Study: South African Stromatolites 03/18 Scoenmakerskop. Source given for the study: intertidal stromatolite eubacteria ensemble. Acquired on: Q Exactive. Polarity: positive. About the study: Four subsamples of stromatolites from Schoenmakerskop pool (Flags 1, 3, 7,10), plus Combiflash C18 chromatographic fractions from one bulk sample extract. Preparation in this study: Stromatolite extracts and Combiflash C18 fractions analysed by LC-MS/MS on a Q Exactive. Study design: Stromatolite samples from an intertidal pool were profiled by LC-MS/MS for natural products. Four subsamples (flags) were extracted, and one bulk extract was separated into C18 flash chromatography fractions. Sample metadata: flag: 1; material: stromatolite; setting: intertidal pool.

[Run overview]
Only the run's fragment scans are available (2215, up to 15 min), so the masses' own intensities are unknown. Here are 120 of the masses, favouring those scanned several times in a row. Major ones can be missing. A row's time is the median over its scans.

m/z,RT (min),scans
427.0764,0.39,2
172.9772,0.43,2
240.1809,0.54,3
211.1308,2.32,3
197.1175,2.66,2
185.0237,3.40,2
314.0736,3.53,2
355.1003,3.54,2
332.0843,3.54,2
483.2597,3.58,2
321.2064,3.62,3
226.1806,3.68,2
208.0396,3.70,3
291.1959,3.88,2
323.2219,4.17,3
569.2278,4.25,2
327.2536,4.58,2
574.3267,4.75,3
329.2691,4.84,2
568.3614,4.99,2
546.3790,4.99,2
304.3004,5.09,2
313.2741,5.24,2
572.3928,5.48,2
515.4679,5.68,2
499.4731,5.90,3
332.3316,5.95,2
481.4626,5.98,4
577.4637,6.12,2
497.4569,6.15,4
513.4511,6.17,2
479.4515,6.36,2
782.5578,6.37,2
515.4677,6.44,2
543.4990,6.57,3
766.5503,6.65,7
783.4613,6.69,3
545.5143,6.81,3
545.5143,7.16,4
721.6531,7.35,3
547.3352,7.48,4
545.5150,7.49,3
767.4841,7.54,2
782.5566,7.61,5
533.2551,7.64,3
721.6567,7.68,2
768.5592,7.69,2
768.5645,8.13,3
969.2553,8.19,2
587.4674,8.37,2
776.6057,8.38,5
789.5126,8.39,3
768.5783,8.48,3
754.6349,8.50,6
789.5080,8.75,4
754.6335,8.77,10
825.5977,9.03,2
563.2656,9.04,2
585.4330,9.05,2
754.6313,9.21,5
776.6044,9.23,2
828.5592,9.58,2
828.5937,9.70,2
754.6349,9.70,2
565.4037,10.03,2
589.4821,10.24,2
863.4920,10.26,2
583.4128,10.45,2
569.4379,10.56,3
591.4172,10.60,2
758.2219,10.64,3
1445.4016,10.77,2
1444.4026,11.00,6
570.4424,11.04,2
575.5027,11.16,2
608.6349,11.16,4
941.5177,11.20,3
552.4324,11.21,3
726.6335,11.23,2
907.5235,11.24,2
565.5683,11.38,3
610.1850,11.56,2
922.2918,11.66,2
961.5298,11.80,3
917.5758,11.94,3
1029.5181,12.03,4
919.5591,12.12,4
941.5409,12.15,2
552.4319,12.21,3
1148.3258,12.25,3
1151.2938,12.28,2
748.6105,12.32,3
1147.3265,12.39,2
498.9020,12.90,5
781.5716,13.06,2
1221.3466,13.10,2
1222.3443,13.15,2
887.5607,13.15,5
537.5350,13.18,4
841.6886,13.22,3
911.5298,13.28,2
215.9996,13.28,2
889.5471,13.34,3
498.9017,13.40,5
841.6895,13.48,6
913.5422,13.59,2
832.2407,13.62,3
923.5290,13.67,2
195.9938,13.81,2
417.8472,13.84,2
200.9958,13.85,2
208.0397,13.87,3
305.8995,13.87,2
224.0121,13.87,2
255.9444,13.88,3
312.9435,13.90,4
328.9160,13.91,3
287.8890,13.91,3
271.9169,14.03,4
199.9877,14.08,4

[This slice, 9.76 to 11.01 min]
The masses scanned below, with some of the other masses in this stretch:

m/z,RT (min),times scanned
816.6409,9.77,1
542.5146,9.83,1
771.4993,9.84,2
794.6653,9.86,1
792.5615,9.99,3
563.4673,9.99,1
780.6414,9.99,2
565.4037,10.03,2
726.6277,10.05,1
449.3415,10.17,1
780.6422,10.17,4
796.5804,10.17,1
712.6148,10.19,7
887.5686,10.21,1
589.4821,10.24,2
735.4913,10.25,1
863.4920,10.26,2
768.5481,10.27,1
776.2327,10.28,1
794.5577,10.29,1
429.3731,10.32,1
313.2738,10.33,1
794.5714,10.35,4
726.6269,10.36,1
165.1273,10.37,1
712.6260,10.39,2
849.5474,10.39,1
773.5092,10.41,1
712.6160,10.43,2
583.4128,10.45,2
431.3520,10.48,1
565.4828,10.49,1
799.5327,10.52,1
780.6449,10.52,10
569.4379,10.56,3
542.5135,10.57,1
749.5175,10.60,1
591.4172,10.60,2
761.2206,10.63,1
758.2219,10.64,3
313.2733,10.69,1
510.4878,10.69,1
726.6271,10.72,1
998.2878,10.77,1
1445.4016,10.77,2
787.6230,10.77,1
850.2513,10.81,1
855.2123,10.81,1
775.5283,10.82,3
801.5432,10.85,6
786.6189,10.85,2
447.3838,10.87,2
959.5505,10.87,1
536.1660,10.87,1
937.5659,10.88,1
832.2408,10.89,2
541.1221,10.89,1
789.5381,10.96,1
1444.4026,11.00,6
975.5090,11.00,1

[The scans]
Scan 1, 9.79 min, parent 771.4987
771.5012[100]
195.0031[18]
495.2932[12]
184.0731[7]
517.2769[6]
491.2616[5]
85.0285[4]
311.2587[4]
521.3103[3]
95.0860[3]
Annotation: Small ions: 95.0860 C7H11+, 85.0285 C4H5O2+.

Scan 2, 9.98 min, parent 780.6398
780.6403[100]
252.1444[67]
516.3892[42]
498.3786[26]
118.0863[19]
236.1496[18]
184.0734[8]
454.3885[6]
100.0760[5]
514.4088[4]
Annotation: Tentative composition C46H86NO8+.
Peak formulas, by exact mass:
  100.0760 C5H10NO+
  118.0863 C5H12NO2+
  236.1496 C10H22NO5+
  252.1444 C10H22NO6+
  454.3885 C27H52NO4+
  498.3786 C28H52NO6+
  514.4088 C29H56NO6+
  516.3892 C28H54NO7+
  780.6403 precursor

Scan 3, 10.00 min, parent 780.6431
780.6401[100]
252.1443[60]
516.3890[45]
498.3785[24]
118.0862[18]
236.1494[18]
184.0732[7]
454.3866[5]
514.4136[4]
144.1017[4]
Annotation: Small ions: 118.0862 C5H12NO2+.

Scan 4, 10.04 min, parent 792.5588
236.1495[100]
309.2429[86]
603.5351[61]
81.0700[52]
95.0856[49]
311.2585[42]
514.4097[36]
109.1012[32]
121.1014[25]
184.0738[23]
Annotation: Small ions: 121.1014 C9H13+, 109.1012 C8H13+, 95.0856 C7H11+, 81.0700 C6H9+.

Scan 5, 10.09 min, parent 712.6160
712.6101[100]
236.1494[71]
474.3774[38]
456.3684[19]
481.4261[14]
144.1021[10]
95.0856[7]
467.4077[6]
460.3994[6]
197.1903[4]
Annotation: Small ions: 144.1021 C7H14NO2+, 95.0856 C7H11+.

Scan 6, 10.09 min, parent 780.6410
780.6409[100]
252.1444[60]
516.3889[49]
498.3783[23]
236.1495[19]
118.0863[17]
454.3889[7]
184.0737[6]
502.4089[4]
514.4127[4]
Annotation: Small ions: 118.0863 C5H12NO2+.

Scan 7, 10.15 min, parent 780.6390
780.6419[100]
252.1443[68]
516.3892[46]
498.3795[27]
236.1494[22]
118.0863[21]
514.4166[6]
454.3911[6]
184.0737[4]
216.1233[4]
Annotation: Small ions: 118.0863 C5H12NO2+.

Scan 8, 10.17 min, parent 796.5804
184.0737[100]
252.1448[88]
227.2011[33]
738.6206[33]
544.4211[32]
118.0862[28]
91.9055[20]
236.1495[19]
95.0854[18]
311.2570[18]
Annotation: Small ions: 118.0862 C5H12NO2+, 95.0854 C7H11+.

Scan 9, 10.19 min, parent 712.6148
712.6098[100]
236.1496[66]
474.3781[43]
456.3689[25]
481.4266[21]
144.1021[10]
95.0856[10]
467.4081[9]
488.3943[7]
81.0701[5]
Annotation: Small ions: 144.1021 C7H14NO2+, 95.0856 C7H11+, 81.0701 C6H9+.

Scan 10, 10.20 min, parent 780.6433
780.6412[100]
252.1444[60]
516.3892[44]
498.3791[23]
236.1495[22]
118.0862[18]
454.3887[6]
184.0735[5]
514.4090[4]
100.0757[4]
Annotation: Small ions: 118.0862 C5H12NO2+, 100.0757 C5H10NO+.

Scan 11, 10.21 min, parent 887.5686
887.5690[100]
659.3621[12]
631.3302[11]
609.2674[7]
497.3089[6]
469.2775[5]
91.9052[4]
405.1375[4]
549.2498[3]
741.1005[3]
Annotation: Tentative composition C55H75N4O6+.
Peak formulas, by exact mass:
  405.1375 C30H17N2+
  469.2775 C35H35N+•
  497.3089 C37H39N+•
  549.2498 C33H33N4O4+
  659.3621 C41H47N4O4+
  887.5690 precursor
Possible structures for C55H74N4O6 [M+H]+ (probability):
  Bacteriochlorophyll B, CC=C1c2cc3[nH]c4c(c3C)C(=O)C(C(=O)OC)c4c3nc(cc4[nH]c(cc(n2)C1C)c(C(C)=O)c4C)C(C)C3CCC(=O)OCC=C(C)CCCC(C)CCCC(C)CCCC(C)C 0.08
  CCC1=C(C)c2cc3[nH]c(cc4nc(c5c6[nH]c(cc1n2)c(C)c6C(=O)C5C(=O)OC)C(CCC(=O)OCC=C(C)CCCC(C)CCCC(C)CCCC(C)C)C4C)c(C)c3C(C)=O 0.05
  C=Cc1c(C)c2cc3nc(c4c5[nH]c(cc6nc(cc1[nH]2)C1(C)OC61CC)c(C)c5C(=O)C4C(=O)OC)C(CCC(=O)OCC=C(C)CCCC(C)CCCC(C)CCCC(C)C)C3C 0.05
  C=Cc1c(=CO)c2cc3nc(c4c5nc(cc6[nH]c(cc1[nH]2)c(C)c6CC)=C(C)C5=C(O)C4C(=O)OC)C(CCC(=O)OCC=C(C)CCCC(C)CCCC(C)CCCC(C)C)C3C 0.04
  C=Cc1c(C)c2cc3nc(c4c5[nH]c(cc6nc(cc1[nH]2)C(=CO)C6CC)c(C)c5C(=O)C4C(=O)OC)C(CCC(=O)OCC=C(C)CCCC(C)CCCC(C)CCCC(C)C)C3C 0.04
  something else 0.74

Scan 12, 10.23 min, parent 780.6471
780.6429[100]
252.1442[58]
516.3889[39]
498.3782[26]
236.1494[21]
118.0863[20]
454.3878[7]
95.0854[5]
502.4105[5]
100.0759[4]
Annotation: Small ions: 118.0863 C5H12NO2+, 100.0759 C5H10NO+, 95.0854 C7H11+.

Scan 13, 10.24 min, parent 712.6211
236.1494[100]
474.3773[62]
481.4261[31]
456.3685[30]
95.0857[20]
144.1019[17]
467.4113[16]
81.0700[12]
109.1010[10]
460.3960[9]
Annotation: Small ions: 144.1019 C7H14NO2+, 109.1010 C8H13+, 95.0857 C7H11+, 81.0700 C6H9+.

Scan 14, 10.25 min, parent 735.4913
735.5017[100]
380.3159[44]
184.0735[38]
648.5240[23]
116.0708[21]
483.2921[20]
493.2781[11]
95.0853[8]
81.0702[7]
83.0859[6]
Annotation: Small ions: 116.0708 C5H10NO2+, 95.0853 C7H11+, 83.0859 C6H11+, 81.0702 C6H9+.

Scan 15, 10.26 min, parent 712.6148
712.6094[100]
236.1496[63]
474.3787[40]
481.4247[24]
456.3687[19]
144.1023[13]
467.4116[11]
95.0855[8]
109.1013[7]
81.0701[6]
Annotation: Small ions: 144.1023 C7H14NO2+, 109.1013 C8H13+, 95.0855 C7H11+, 81.0701 C6H9+.

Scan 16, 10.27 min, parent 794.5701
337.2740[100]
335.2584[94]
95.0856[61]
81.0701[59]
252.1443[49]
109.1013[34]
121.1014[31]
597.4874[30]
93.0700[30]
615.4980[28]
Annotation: Tentative composition C45H81NO8P+.
Peak formulas, by exact mass:
  81.0701 C6H9+
  93.0700 C7H9+
  95.0856 C7H11+
  109.1013 C8H13+
  121.1014 C9H13+
  335.2584 C21H35O3+
  337.2740 C21H37O3+
  615.4980 C39H67O5+

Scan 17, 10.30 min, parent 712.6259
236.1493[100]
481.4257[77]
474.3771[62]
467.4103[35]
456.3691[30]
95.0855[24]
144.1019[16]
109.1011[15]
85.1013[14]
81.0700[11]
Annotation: Small ions: 144.1019 C7H14NO2+, 109.1011 C8H13+, 95.0855 C7H11+, 85.1013 C6H13+, 81.0700 C6H9+.

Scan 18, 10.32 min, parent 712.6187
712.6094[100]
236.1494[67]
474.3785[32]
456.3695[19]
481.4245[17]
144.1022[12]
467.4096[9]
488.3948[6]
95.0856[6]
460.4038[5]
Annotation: Small ions: 144.1022 C7H14NO2+, 95.0856 C7H11+.

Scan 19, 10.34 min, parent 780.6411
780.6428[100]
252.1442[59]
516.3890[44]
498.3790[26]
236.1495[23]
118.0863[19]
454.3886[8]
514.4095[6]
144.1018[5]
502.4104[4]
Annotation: Small ions: 144.1018 C7H14NO2+, 118.0863 C5H12NO2+.

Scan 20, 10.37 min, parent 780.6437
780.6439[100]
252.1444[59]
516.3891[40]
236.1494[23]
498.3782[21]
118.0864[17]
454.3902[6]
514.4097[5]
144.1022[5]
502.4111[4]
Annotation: Small ions: 144.1022 C7H14NO2+, 118.0864 C5H12NO2+.

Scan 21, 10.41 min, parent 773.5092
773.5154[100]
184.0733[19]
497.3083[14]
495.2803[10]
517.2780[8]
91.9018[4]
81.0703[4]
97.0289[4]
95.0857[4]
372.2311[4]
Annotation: Small ions: 97.0289 C5H5O2+, 95.0857 C7H11+, 81.0703 C6H9+.

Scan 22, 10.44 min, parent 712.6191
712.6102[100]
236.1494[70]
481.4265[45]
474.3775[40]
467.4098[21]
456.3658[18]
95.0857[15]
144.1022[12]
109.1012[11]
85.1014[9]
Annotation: Small ions: 144.1022 C7H14NO2+, 109.1012 C8H13+, 95.0857 C7H11+, 85.1014 C6H13+.

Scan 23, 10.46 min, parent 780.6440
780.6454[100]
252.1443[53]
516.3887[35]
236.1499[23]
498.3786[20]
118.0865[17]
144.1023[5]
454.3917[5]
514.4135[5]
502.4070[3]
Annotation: Small ions: 144.1023 C7H14NO2+, 118.0865 C5H12NO2+.

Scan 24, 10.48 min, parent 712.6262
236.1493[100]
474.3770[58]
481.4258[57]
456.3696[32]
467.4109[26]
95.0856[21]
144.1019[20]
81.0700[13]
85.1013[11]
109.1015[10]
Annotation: Small ions: 144.1019 C7H14NO2+, 109.1015 C8H13+, 95.0856 C7H11+, 85.1013 C6H13+, 81.0700 C6H9+.

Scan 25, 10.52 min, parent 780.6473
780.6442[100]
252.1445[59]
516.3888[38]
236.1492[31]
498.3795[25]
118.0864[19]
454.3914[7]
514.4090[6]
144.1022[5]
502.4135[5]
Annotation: Small ions: 144.1022 C7H14NO2+, 118.0864 C5H12NO2+.

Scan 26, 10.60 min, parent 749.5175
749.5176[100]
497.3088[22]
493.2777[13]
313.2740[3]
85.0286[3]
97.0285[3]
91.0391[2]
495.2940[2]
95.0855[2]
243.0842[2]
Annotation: Tentative composition C38H73N2O12+. A better scan would help confirm this.
Peak formulas, by exact mass:
  85.0286 C4H5O2+
  91.0391 C3H7O3+
  95.0855 C7H11+
  97.0285 C5H5O2+
  313.2740 C19H37O3+
  493.2777 C22H41N2O10+
  497.3088 C22H45N2O10+
  749.5176 precursor

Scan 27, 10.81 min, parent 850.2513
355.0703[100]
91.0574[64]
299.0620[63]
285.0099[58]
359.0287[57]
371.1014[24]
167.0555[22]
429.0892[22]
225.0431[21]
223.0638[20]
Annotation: Likely siloxane background ion.

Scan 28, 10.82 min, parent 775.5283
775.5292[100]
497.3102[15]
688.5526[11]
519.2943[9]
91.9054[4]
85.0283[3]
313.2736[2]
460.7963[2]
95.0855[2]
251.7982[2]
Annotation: Tentative composition C43H77NaO8P+. This ion alone may not settle the call.

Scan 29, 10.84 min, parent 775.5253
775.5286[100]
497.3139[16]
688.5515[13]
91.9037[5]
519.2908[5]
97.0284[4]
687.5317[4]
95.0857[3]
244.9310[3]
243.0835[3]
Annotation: Tentative composition C43H77NaO8P+. This ion alone may not settle the call.

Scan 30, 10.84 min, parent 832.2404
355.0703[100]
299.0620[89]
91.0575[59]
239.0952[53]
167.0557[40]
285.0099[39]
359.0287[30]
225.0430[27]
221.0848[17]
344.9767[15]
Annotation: Likely siloxane background ion.

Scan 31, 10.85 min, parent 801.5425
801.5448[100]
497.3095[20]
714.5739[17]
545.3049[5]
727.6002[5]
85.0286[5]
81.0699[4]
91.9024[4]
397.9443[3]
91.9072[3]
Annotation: Tentative composition C45H79NaO8P+. This ion alone may not settle the call.

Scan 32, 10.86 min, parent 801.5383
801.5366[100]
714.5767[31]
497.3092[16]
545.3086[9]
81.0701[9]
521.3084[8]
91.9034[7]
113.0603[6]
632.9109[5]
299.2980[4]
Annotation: Small ions: 113.0603 C6H9O2+, 81.0701 C6H9+.

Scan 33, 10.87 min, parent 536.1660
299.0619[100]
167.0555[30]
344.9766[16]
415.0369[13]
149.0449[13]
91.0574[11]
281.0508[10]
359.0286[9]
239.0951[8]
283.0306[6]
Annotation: Likely siloxane background ion.

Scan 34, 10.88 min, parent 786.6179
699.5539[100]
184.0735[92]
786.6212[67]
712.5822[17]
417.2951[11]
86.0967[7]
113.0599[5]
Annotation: Small ions: 113.0599 C6H9O2+, 86.0967 C5H12N+.

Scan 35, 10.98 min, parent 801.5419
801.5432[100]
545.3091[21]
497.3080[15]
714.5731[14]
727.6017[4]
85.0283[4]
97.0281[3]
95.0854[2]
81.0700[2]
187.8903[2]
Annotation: Small ions: 95.0854 C7H11+, 85.0283 C4H5O2+, 81.0700 C6H9+.

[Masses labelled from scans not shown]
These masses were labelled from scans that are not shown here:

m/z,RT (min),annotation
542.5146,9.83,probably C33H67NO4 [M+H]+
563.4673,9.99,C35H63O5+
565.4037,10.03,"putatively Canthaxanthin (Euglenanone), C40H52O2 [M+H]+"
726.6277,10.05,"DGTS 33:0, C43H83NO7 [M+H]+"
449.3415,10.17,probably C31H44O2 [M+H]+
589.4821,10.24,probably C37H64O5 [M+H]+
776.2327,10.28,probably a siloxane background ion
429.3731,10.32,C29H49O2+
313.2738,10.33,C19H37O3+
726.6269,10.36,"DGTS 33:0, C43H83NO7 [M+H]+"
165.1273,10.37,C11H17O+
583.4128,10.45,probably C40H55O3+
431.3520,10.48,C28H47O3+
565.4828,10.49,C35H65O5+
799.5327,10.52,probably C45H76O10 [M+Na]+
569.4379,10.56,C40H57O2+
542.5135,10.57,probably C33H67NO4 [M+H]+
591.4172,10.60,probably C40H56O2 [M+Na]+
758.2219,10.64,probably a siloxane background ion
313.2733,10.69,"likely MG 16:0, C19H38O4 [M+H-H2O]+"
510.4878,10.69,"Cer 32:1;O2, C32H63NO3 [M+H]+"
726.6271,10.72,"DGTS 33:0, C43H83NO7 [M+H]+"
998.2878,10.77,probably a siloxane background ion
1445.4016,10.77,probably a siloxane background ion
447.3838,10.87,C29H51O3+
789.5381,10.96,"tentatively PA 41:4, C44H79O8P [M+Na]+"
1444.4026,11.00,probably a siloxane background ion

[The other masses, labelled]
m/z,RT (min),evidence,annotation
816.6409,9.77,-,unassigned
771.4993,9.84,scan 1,unassigned
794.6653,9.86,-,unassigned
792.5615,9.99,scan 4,unassigned
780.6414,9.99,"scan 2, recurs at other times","tentatively C46H86NO8+ (perhaps background, or a peak's tail)"
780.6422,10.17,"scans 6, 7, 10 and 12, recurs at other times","unassigned (perhaps background, or a peak's tail)"
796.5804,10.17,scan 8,unassigned
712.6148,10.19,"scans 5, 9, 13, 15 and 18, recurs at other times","unassigned (perhaps background, or a peak's tail)"
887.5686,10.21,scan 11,tentatively C55H75N4O6+
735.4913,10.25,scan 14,unassigned
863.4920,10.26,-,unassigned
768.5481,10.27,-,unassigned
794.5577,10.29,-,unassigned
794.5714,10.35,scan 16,tentatively C45H81NO8P+
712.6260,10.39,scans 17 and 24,unassigned
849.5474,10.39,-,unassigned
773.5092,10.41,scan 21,unassigned
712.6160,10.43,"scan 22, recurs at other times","unassigned (perhaps background, or a peak's tail)"
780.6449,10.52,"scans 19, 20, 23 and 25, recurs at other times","unassigned (perhaps background, or a peak's tail)"
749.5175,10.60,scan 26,tentatively C38H73N2O12+
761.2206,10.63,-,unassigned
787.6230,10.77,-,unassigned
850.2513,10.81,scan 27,probably a siloxane background ion
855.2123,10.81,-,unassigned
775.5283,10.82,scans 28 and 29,tentatively C43H77NaO8P+
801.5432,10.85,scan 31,tentatively C45H79NaO8P+
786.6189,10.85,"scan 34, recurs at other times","unassigned (perhaps background, or a peak's tail)"
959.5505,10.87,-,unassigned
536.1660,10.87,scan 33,probably a siloxane background ion
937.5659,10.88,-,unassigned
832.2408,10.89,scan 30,probably a siloxane background ion
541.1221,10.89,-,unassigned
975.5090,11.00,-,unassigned